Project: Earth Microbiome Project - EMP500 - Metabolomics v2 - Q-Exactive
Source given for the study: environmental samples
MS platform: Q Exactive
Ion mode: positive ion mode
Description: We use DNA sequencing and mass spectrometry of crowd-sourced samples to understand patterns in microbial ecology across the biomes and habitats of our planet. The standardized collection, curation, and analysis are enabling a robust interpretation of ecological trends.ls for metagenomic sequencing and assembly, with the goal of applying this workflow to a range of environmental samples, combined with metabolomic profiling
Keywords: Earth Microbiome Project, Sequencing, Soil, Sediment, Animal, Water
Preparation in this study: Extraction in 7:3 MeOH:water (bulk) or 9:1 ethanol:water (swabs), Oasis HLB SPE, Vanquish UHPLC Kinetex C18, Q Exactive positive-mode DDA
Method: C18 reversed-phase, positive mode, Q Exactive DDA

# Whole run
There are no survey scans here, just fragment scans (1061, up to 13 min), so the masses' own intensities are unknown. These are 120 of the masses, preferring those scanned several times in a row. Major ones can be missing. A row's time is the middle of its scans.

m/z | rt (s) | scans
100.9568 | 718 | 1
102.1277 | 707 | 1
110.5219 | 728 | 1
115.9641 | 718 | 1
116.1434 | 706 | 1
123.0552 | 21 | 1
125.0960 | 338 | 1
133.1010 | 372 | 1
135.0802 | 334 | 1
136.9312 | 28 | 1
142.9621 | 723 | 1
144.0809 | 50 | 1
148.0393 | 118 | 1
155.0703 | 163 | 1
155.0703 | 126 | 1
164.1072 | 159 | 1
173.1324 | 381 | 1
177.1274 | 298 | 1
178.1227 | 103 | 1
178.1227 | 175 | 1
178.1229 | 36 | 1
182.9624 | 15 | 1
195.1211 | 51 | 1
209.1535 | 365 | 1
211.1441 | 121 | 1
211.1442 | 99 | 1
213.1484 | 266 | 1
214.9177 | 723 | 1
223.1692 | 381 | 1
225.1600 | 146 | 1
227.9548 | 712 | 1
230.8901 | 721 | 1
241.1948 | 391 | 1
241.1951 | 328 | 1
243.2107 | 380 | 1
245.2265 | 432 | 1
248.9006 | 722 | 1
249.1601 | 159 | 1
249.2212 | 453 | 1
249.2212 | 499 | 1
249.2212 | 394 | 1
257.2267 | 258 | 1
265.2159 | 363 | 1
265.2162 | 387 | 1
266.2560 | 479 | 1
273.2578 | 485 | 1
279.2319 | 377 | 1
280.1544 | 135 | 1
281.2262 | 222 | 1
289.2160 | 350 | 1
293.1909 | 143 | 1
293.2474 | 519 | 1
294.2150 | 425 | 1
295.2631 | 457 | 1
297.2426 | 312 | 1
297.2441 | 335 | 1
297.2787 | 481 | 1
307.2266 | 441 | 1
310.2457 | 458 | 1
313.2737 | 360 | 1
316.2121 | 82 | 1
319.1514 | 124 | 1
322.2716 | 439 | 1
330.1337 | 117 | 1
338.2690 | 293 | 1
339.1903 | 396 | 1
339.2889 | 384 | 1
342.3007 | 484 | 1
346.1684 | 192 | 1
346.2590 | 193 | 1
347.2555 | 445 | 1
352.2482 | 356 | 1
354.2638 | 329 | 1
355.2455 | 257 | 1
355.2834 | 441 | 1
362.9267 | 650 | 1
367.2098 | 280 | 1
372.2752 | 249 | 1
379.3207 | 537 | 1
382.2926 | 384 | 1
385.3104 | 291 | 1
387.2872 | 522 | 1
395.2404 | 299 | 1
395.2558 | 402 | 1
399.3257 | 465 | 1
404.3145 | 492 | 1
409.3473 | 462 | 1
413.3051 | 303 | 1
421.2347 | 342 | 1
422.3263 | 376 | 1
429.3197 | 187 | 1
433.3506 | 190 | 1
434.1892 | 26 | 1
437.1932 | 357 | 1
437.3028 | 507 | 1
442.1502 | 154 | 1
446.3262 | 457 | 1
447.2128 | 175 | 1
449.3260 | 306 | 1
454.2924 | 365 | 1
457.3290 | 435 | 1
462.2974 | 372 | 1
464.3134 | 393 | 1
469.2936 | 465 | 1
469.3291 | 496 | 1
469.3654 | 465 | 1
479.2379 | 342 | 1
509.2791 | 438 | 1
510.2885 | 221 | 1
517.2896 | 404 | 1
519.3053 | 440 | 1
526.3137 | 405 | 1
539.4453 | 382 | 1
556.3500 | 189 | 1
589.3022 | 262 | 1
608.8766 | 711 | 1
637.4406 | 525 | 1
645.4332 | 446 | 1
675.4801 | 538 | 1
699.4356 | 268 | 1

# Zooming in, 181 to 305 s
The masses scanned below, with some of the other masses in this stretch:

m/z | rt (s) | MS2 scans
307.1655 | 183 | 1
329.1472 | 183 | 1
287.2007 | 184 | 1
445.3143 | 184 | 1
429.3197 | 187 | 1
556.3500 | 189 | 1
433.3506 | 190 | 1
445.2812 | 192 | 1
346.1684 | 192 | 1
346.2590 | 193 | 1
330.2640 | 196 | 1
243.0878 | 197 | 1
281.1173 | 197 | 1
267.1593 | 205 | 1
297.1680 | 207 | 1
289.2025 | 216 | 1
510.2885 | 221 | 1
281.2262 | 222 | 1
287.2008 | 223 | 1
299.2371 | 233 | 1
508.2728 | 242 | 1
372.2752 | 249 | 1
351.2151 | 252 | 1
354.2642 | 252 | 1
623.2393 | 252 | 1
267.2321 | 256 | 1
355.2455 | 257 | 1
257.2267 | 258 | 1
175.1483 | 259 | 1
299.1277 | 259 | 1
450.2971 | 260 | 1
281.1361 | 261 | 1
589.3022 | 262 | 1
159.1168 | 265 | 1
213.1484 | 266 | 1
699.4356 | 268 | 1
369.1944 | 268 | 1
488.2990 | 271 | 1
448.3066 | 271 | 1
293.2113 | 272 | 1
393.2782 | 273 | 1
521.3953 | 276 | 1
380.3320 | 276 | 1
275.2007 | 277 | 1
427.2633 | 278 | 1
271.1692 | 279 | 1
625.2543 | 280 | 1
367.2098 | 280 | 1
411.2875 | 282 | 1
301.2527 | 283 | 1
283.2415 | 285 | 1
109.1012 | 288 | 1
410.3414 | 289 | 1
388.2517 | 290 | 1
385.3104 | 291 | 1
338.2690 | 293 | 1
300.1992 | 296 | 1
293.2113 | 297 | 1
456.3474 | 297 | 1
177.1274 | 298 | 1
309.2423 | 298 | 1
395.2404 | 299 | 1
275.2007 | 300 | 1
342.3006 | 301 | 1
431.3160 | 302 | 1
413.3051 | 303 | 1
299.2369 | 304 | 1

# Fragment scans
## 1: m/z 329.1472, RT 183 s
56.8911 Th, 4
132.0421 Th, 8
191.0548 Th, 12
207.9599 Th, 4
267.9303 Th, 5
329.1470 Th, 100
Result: C16H22N2NaO4+; most likely C16H22N2O4 as [M+Na]+. No structure assigned.
Peak assignments:
132.0421 C6H7NNaO+ (C10H15NO3 lost)
191.0548 C8H10NNaO3+•
329.1470 C16H22N2NaO4+ precursor

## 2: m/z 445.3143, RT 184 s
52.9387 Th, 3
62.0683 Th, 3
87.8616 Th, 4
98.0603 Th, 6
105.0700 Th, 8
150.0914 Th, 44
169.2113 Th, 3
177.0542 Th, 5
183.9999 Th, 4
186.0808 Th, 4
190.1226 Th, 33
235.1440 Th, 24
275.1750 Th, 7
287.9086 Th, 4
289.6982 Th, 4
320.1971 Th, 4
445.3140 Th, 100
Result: Best ion formula, uncertain: C27H42NO4+. What was isolated is the M+1 isotope of that ion.

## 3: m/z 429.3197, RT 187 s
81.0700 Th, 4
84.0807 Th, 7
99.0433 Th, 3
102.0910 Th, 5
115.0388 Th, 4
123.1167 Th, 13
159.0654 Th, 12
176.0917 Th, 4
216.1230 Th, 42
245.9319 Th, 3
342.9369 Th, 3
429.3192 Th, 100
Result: Low-mass fragments fit 159.0654 C7H11O4+, 123.1167 C9H15+, 115.0388 C5H7O3+, 102.0910 C5H12NO+, 84.0807 C5H10N+, 81.0700 C6H9+. Possible markers: 84.0807 (lysine or pipecolate immonium).

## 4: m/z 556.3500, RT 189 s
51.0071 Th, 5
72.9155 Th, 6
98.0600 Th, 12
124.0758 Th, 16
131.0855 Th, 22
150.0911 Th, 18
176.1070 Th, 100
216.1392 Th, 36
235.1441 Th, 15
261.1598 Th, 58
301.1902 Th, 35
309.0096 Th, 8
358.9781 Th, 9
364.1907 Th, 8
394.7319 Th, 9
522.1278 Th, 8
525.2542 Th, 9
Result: Low-mass fragments fit 150.0911 C9H12NO+, 131.0855 C10H11+, 124.0758 C7H10NO+, 98.0600 C5H8NO+.

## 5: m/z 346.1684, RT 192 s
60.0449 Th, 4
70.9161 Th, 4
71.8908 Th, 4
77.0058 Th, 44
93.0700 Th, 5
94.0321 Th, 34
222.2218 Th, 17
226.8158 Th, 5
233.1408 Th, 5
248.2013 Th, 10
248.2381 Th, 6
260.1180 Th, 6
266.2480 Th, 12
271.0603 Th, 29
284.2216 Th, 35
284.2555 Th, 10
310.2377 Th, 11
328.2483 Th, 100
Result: The ion is C16H28NO5S+. A better scan would help confirm this.

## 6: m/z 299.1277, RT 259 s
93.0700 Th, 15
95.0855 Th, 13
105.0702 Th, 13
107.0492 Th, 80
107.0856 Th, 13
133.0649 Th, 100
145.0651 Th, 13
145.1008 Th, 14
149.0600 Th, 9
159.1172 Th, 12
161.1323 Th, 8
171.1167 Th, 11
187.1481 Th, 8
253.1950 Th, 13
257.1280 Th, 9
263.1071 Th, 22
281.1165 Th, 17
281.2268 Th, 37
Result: Likely Enterolactone, O=C1OCC(Cc2cccc(O)c2)C1Cc1cccc(O)c1 (C18H18O4, [M+H]+). Class: Furanoid lignans.
Candidates for C18H18O4 [M+H]+, with the chance of each:
Enterolactone, O=C1OCC(Cc2cccc(O)c2)C1Cc1cccc(O)c1 (0.72)
4,5-bis[(3-hydroxyphenyl)methyl]oxolan-3-one, O=C1COC(Cc2cccc(O)c2)C1Cc1cccc(O)c1 (0.04)
something else (0.24)
Peak assignments:
93.0700 C7H9+
95.0855 C7H11+
105.0702 C8H9+ (C10H10O4 lost)
107.0492 C7H7O+ from *Cc1cccc(O)c1
107.0856 C8H11+ (C10H8O4 lost)
133.0649 C9H9O+ (C9H10O3 lost)
145.0651 C10H9O+ (C8H10O3 lost)
145.1008 C11H13+ (C7H6O4 lost)
149.0600 C9H9O2+ (C9H10O2 lost)
159.1172 C12H15+ (C6H4O4 lost)
171.1167 C13H15+ (C5H4O4 lost)
263.1071 C18H15O2+ (2 H2O lost)
281.1165 C18H17O3+ (H2O lost)

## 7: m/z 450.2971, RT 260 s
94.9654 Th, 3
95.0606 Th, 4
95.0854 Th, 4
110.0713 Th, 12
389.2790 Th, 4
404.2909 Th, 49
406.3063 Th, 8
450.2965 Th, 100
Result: The ion is C24H40N3O5+. Class: Carboxylic acids and derivatives. A better scan would help confirm this.
Peak assignments:
95.0606 C5H7N2+
95.0854 C7H11+
110.0713 C5H8N3+
389.2790 C23H37N2O3+ (CH3NO2 lost)
404.2909 C23H38N3O3+ (CH2O2 lost)
406.3063 C23H40N3O3+ (CO2 lost)
450.2965 C24H40N3O5+ precursor

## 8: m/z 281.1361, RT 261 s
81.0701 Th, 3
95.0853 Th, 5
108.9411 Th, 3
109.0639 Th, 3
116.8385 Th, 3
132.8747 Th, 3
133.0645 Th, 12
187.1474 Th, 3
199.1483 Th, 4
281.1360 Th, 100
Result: Low-mass fragments fit 133.0645 C9H9O+, 95.0853 C7H11+, 81.0701 C6H9+.

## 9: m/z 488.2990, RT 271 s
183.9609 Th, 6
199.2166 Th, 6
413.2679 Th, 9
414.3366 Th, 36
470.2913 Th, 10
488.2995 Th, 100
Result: The ion is C26H43NNaO6+. Another ion of the same compound would help confirm this.

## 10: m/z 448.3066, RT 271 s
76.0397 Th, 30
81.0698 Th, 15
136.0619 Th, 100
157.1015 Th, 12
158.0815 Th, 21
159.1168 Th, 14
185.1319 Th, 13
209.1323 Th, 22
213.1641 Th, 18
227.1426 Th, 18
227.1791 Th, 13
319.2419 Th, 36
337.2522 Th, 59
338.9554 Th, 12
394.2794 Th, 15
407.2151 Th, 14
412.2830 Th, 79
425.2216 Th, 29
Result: The ion is C26H42NO5+. Class: Steroids and steroid derivatives.
Peak assignments:
76.0397 C2H6NO2+
81.0698 C6H9+
157.1015 C12H13+
158.0815 C7H12NO3+
159.1168 C12H15+
185.1319 C14H17+
209.1323 C16H17+
213.1641 C16H21+
227.1426 C16H19O+
227.1791 C17H23+
319.2419 C24H31+
337.2522 C24H33O+

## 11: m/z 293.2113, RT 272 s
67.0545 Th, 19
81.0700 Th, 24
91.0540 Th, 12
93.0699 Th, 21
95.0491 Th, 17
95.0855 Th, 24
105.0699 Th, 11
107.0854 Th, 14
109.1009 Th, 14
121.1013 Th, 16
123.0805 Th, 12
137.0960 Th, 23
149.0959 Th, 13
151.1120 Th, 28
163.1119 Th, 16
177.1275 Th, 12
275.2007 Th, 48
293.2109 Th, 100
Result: The ion is C18H29O3+.
Peak assignments:
67.0545 C5H7+
81.0700 C6H9+
91.0540 C7H7+
93.0699 C7H9+
95.0491 C6H7O+ (C12H22O2 lost)
95.0855 C7H11+ (C11H18O3 lost)
105.0699 C8H9+ (C10H20O3 lost)
107.0854 C8H11+ (C10H18O3 lost)
109.1009 C8H13+ (C10H16O3 lost)
123.0805 C8H11O+ (C10H18O2 lost)
137.0960 C9H13O+ (C9H16O2 lost)
149.0959 C10H13O+ (C8H16O2 lost)
151.1120 C10H15O+ (C8H14O2 lost)
163.1119 C11H15O+ (C7H14O2 lost)
177.1275 C12H17O+ (C6H12O2 lost)
275.2007 C18H27O2+ (H2O lost)
293.2109 C18H29O3+ precursor

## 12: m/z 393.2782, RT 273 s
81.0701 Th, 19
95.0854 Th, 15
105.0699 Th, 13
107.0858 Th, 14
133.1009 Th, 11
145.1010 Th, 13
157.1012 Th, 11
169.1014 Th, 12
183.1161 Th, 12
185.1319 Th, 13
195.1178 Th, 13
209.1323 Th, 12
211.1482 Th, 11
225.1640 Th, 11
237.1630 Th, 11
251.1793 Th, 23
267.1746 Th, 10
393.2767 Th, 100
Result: Low-mass fragments fit 169.1014 C13H13+, 157.1012 C12H13+, 145.1010 C11H13+, 133.1009 C10H13+, 107.0858 C8H11+, 105.0699 C8H9+, 95.0854 C7H11+, 81.0701 C6H9+.

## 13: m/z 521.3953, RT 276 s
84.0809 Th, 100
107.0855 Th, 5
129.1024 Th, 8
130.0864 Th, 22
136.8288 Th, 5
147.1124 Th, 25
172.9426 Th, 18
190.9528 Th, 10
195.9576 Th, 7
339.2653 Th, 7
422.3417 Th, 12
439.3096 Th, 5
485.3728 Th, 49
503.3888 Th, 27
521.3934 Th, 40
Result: C30H53N2O5+; most likely C30H52N2O5 as [M+H]+. No structure assigned. Class: Steroids and steroid derivatives.
Candidates for C30H52N2O5 [M+H]+, with the chance of each:
Lys-CDCA, CC(CCC(=O)NC(CCCCN)C(=O)O)C1CCC2C3C(O)CC4CC(O)CCC4(C)C3CCC12C (0.05)
CC(CCC(=O)NCCCCC(N)C(=O)O)C1CCC2C3C(O)CC4CC(O)CCC4(C)C3CCC12C (in silico) (0.04)
CC(CCC(=O)NCCCCC(N)C(=O)O)C1CCC2C3CCC4CC(O)CCC4(C)C3CC(O)C12C (0.04)
CC(CCC(=O)NCCCCC(N)C(=O)O)C1CCC2C3CC(O)C4CC(O)CCC4(C)C3CCC12C (in silico) (0.04)
something else (0.83)
Peak assignments:
84.0809 C5H10N+
107.0855 C8H11+
129.1024 C6H13N2O+
130.0864 C6H12NO2+
147.1124 C6H15N2O2+
422.3417 C29H44NO+
485.3728 C30H49N2O3+ (2 H2O lost)
521.3934 C30H53N2O5+ precursor

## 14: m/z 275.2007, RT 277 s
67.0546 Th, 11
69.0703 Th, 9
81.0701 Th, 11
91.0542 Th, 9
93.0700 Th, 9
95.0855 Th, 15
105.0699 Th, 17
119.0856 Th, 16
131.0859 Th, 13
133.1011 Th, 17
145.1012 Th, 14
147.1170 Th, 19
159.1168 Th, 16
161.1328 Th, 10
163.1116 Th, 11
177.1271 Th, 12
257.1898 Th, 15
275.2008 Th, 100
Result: The ion is C18H27O2+. Class: Fatty Acyls.
Peak assignments:
67.0546 C5H7+
69.0703 C5H9+
81.0701 C6H9+ (C12H18O2 lost)
91.0542 C7H7+ (C11H20O2 lost)
93.0700 C7H9+ (C11H18O2 lost)
95.0855 C7H11+ (C11H16O2 lost)
105.0699 C8H9+ (C10H18O2 lost)
119.0856 C9H11+ (C9H16O2 lost)
131.0859 C10H11+ (C8H16O2 lost)
133.1011 C10H13+ (C8H14O2 lost)
145.1012 C11H13+ (C7H14O2 lost)
147.1170 C11H15+ (C7H12O2 lost)
159.1168 C12H15+ (C6H12O2 lost)
161.1328 C12H17+ (C6H10O2 lost)
163.1116 C11H15O+ (C7H12O lost)
177.1271 C12H17O+ (C6H10O lost)
257.1898 C18H25O+ (H2O lost)
275.2008 C18H27O2+ precursor

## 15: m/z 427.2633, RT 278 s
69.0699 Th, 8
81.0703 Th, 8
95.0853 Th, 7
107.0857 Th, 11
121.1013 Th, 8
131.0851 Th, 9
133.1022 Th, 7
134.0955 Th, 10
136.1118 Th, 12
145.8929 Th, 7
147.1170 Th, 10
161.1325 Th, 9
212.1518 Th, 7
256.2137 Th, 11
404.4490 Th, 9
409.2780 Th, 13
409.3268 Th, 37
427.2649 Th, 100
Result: Low-mass fragments fit 161.1325 C12H17+, 147.1170 C11H15+, 136.1118 C9H14N+, 131.0851 C10H11+, 107.0857 C8H11+, 95.0853 C7H11+, 81.0703 C6H9+, 69.0699 C5H9+.

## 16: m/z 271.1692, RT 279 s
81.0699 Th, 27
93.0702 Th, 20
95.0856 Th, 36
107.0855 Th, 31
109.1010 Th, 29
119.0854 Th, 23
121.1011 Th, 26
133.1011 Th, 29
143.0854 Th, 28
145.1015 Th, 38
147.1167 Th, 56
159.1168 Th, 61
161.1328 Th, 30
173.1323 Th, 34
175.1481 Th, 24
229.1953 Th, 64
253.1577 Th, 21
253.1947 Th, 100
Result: Best ion formula, uncertain: C18H23O2+.
Peak assignments:
81.0699 C6H9+ (C12H14O2 lost)
93.0702 C7H9+ (C11H14O2 lost)
95.0856 C7H11+ (C11H12O2 lost)
107.0855 C8H11+ (C10H12O2 lost)
109.1010 C8H13+ (C10H10O2 lost)
119.0854 C9H11+ (C9H12O2 lost)
133.1011 C10H13+ (C8H10O2 lost)
143.0854 C11H11+ (C7H12O2 lost)
145.1015 C11H13+ (C7H10O2 lost)
147.1167 C11H15+ (C7H8O2 lost)
159.1168 C12H15+ (C6H8O2 lost)
161.1328 C12H17+ (C6H6O2 lost)
173.1323 C13H17+ (C5H6O2 lost)
175.1481 C13H19+ (C5H4O2 lost)
253.1577 C18H21O+ (H2O lost)

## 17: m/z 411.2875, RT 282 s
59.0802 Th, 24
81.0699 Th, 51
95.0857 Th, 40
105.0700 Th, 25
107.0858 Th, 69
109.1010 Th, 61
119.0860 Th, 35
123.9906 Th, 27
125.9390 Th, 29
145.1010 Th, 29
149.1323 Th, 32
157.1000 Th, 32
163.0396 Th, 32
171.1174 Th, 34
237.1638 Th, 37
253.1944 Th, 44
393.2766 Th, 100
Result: Losses from the precursor: H2O to 393.2766. Low-mass fragments fit 149.1323 C11H17+, 145.1010 C11H13+, 119.0860 C9H11+, 109.1010 C8H13+, 107.0858 C8H11+, 105.0700 C8H9+, 95.0857 C7H11+, 81.0699 C6H9+. Candidate ion formulas, none certain: C25H40NaO3+, score 0.09.

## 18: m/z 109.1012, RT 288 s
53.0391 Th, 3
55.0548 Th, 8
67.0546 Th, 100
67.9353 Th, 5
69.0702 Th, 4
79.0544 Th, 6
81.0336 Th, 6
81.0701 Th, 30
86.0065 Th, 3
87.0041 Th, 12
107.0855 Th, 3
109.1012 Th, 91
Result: The ion is C8H13+.
Peak assignments:
55.0548 C4H7+ (C4H6 lost)
67.0546 C5H7+ (C3H6 lost)
79.0544 C6H7+ (C2H6 lost)
81.0701 C6H9+ (C2H4 lost)
109.1012 C8H13+ precursor

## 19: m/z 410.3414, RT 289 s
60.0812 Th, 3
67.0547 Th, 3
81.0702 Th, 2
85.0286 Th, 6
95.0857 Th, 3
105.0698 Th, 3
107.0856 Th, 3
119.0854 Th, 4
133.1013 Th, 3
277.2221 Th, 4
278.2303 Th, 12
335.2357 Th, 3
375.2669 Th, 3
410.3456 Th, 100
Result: Low-mass fragments fit 133.1013 C10H13+, 119.0854 C9H11+, 107.0856 C8H11+, 105.0698 C8H9+, 95.0857 C7H11+, 85.0286 C4H5O2+, 81.0702 C6H9+, 67.0547 C5H7+, 60.0812 C3H10N+. Possible markers: 85.0286 (the acylcarnitine marker).

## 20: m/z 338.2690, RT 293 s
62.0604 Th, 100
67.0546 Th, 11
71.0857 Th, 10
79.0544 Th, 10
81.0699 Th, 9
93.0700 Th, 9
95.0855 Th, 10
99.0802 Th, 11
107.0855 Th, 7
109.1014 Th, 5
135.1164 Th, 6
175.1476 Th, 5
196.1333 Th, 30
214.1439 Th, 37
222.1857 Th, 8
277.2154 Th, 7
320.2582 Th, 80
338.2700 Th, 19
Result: Likely the lipid NAE 18:3;O (C20H35NO3, [M+H]+).
Peak assignments:
62.0604 C2H8NO+
67.0546 C5H7+
71.0857 C5H11+
79.0544 C6H7+
81.0699 C6H9+
93.0700 C7H9+
95.0855 C7H11+
99.0802 C6H11O+
107.0855 C8H11+
109.1014 C8H13+
135.1164 C10H15+
175.1476 C13H19+ (C7H17NO3 lost)
196.1333 C11H18NO2+ (C9H18O lost)
214.1439 C11H20NO3+ (C9H16 lost)
222.1857 C14H24NO+ (C6H12O2 lost)
277.2154 C18H29O2+ (C2H7NO lost)
320.2582 C20H34NO2+ (H2O lost)
338.2700 C20H36NO3+ precursor

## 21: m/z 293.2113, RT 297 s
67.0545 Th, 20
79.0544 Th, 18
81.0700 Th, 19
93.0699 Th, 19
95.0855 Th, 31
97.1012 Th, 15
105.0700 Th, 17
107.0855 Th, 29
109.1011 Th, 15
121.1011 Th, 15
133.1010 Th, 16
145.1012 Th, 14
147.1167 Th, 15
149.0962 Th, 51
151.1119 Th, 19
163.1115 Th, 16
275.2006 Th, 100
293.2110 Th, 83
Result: The ion is C18H29O3+. Class: Fatty Acyls.
Peak assignments:
67.0545 C5H7+
79.0544 C6H7+
81.0700 C6H9+
93.0699 C7H9+
95.0855 C7H11+ (C11H18O3 lost)
97.1012 C7H13+ (C11H16O3 lost)
105.0700 C8H9+ (C10H20O3 lost)
107.0855 C8H11+ (C10H18O3 lost)
109.1011 C8H13+ (C10H16O3 lost)
133.1010 C10H13+ (C8H16O3 lost)
145.1012 C11H13+ (C7H16O3 lost)
147.1167 C11H15+ (C7H14O3 lost)
149.0962 C10H13O+ (C8H16O2 lost)
151.1119 C10H15O+ (C8H14O2 lost)
163.1115 C11H15O+ (C7H14O2 lost)
275.2006 C18H27O2+ (H2O lost)
293.2110 C18H29O3+ precursor

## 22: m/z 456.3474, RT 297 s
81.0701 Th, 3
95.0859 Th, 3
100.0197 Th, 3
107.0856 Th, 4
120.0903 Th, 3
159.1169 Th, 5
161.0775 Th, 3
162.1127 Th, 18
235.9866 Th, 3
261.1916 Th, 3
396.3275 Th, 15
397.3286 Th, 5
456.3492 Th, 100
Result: The ion is C29H46NO3+.

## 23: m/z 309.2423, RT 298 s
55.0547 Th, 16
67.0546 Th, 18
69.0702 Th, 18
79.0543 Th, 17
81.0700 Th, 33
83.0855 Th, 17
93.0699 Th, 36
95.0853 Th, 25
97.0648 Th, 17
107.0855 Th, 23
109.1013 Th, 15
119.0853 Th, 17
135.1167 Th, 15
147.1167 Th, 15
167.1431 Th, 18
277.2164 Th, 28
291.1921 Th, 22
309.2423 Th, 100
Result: A weak lead: FA 18:3;O methyl ester, C19H32O3, [M+H]+.
Peak assignments:
55.0547 C4H7+
67.0546 C5H7+
69.0702 C5H9+
79.0543 C6H7+
81.0700 C6H9+
83.0855 C6H11+
93.0699 C7H9+
95.0853 C7H11+
97.0648 C6H9O+
107.0855 C8H11+
109.1013 C8H13+
119.0853 C9H11+ (C10H22O3 lost)
135.1167 C10H15+ (C9H18O3 lost)
147.1167 C11H15+ (C8H18O3 lost)
167.1431 C11H19O+ (C8H14O2 lost)
277.2164 C18H29O2+ (CH4O lost)
309.2423 C19H33O3+ precursor

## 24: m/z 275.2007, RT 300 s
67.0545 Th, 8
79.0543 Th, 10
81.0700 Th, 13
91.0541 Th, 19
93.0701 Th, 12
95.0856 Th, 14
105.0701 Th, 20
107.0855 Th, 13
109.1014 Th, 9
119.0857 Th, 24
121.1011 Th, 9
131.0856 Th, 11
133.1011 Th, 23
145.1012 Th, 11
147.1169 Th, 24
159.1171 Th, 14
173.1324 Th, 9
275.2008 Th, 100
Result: The ion is C18H27O2+.
Peak assignments:
67.0545 C5H7+
79.0543 C6H7+ (C12H20O2 lost)
81.0700 C6H9+ (C12H18O2 lost)
91.0541 C7H7+ (C11H20O2 lost)
93.0701 C7H9+ (C11H18O2 lost)
95.0856 C7H11+ (C11H16O2 lost)
105.0701 C8H9+ (C10H18O2 lost)
107.0855 C8H11+ (C10H16O2 lost)
109.1014 C8H13+ (C10H14O2 lost)
119.0857 C9H11+ (C9H16O2 lost)
131.0856 C10H11+ (C8H16O2 lost)
133.1011 C10H13+ (C8H14O2 lost)
145.1012 C11H13+ (C7H14O2 lost)
147.1169 C11H15+ (C7H12O2 lost)
159.1171 C12H15+ (C6H12O2 lost)
173.1324 C13H17+ (C5H10O2 lost)
275.2008 C18H27O2+ precursor

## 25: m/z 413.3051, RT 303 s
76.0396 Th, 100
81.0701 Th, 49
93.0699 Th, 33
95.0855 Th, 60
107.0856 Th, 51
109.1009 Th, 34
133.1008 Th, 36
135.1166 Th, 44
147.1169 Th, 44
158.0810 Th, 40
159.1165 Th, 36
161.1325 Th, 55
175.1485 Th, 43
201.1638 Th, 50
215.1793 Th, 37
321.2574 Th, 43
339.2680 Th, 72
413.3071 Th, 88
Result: Best ion formula, uncertain: C27H41O3+.
Candidates for C27H44O5 [M+H-2H2O]+, with the chance of each:
CC(CCC(=O)OCC(O)CO)C1CCC2C3CC=C4CC(O)CCC4(C)C3CCC12C (in silico) (0.10)
COC(=O)COC(=O)CCC(C)C1CCC2C3CCC4CC(O)CCC4(C)C3CCC12C (0.04)
something else (0.86)
Peak assignments:
81.0701 C6H9+
93.0699 C7H9+
95.0855 C7H11+
107.0856 C8H11+
109.1009 C8H13+
133.1008 C10H13+
135.1166 C10H15+
147.1169 C11H15+
159.1165 C12H15+
161.1325 C12H17+
175.1485 C13H19+
201.1638 C15H21+
215.1793 C16H23+ (C11H18O3 lost)
321.2574 C24H33+ (C3H8O3 lost)
339.2680 C24H35O+ (C3H6O2 lost)
413.3071 C27H41O3+ precursor

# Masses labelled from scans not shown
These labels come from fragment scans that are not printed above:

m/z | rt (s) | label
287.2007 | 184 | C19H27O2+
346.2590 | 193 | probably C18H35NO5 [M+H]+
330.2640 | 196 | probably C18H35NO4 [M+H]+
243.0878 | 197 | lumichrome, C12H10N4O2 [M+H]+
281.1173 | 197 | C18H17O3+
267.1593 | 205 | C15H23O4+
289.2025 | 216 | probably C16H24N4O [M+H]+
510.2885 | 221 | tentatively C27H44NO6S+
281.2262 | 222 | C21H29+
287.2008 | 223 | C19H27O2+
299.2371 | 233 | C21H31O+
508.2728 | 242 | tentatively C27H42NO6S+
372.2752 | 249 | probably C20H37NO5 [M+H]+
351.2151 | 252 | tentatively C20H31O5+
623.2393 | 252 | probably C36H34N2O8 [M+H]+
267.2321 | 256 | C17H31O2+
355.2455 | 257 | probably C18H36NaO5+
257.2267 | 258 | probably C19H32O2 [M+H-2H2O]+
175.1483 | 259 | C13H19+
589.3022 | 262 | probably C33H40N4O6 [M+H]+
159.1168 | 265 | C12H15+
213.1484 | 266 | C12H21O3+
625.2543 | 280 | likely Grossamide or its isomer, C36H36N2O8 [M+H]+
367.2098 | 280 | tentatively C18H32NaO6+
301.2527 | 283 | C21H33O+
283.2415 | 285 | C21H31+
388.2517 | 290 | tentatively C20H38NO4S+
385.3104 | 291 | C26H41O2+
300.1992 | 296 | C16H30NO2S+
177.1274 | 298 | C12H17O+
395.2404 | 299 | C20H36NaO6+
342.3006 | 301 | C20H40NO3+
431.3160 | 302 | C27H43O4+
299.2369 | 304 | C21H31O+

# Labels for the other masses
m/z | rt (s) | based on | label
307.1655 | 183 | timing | probably [M+H]+ of the molecule that gives 329.1472 (C16H22N2O4)
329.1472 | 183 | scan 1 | probably C16H22N2O4 [M+Na]+
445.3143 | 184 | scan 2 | perhaps an isotope peak of C27H42NO4+
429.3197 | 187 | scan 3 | unknown
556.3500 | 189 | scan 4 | unknown
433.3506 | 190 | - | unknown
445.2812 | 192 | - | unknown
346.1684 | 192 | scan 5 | probably C16H28NO5S+
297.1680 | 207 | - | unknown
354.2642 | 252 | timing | probably [M+H-H2O]+ of the molecule that gives 372.2752 (C20H37NO5)
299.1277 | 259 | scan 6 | likely Enterolactone, C18H18O4 [M+H]+
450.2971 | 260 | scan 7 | probably C24H40N3O5+
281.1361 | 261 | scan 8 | unknown
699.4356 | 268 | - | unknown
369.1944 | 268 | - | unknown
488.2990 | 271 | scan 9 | probably C26H43NNaO6+
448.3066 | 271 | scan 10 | C26H42NO5+
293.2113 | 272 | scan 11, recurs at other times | C18H29O3+ (perhaps background, or a peak's tail)
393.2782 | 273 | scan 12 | unknown
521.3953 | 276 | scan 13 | probably C30H52N2O5 [M+H]+
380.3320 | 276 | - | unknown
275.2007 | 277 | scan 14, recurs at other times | C18H27O2+ (perhaps background, or a peak's tail)
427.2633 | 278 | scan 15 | unknown
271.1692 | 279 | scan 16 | tentatively C18H23O2+
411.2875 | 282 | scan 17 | unknown
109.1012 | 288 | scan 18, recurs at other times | C8H13+ (perhaps background, or a peak's tail)
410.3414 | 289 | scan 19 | unknown
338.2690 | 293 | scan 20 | likely NAE 18:3;O, C20H35NO3 [M+H]+
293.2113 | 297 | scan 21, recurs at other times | C18H29O3+ (perhaps background, or a peak's tail)
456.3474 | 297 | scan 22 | probably C29H46NO3+
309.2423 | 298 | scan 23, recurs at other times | tentatively FA 18:3;O methyl ester, C19H32O3 [M+H]+ (perhaps background, or a peak's tail)
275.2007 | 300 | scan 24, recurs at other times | C18H27O2+ (perhaps background, or a peak's tail)
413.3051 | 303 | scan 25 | tentatively C27H41O3+

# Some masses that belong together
- At 183 s, 2 masses probably come from one molecule, C16H22N2O4: 329.1472 [M+Na]+ and 307.1655 [M+H]+.
- At 249 s, 2 masses probably come from one molecule, C20H37NO5: 372.2752 [M+H]+ and 354.2642 [M+H-H2O]+.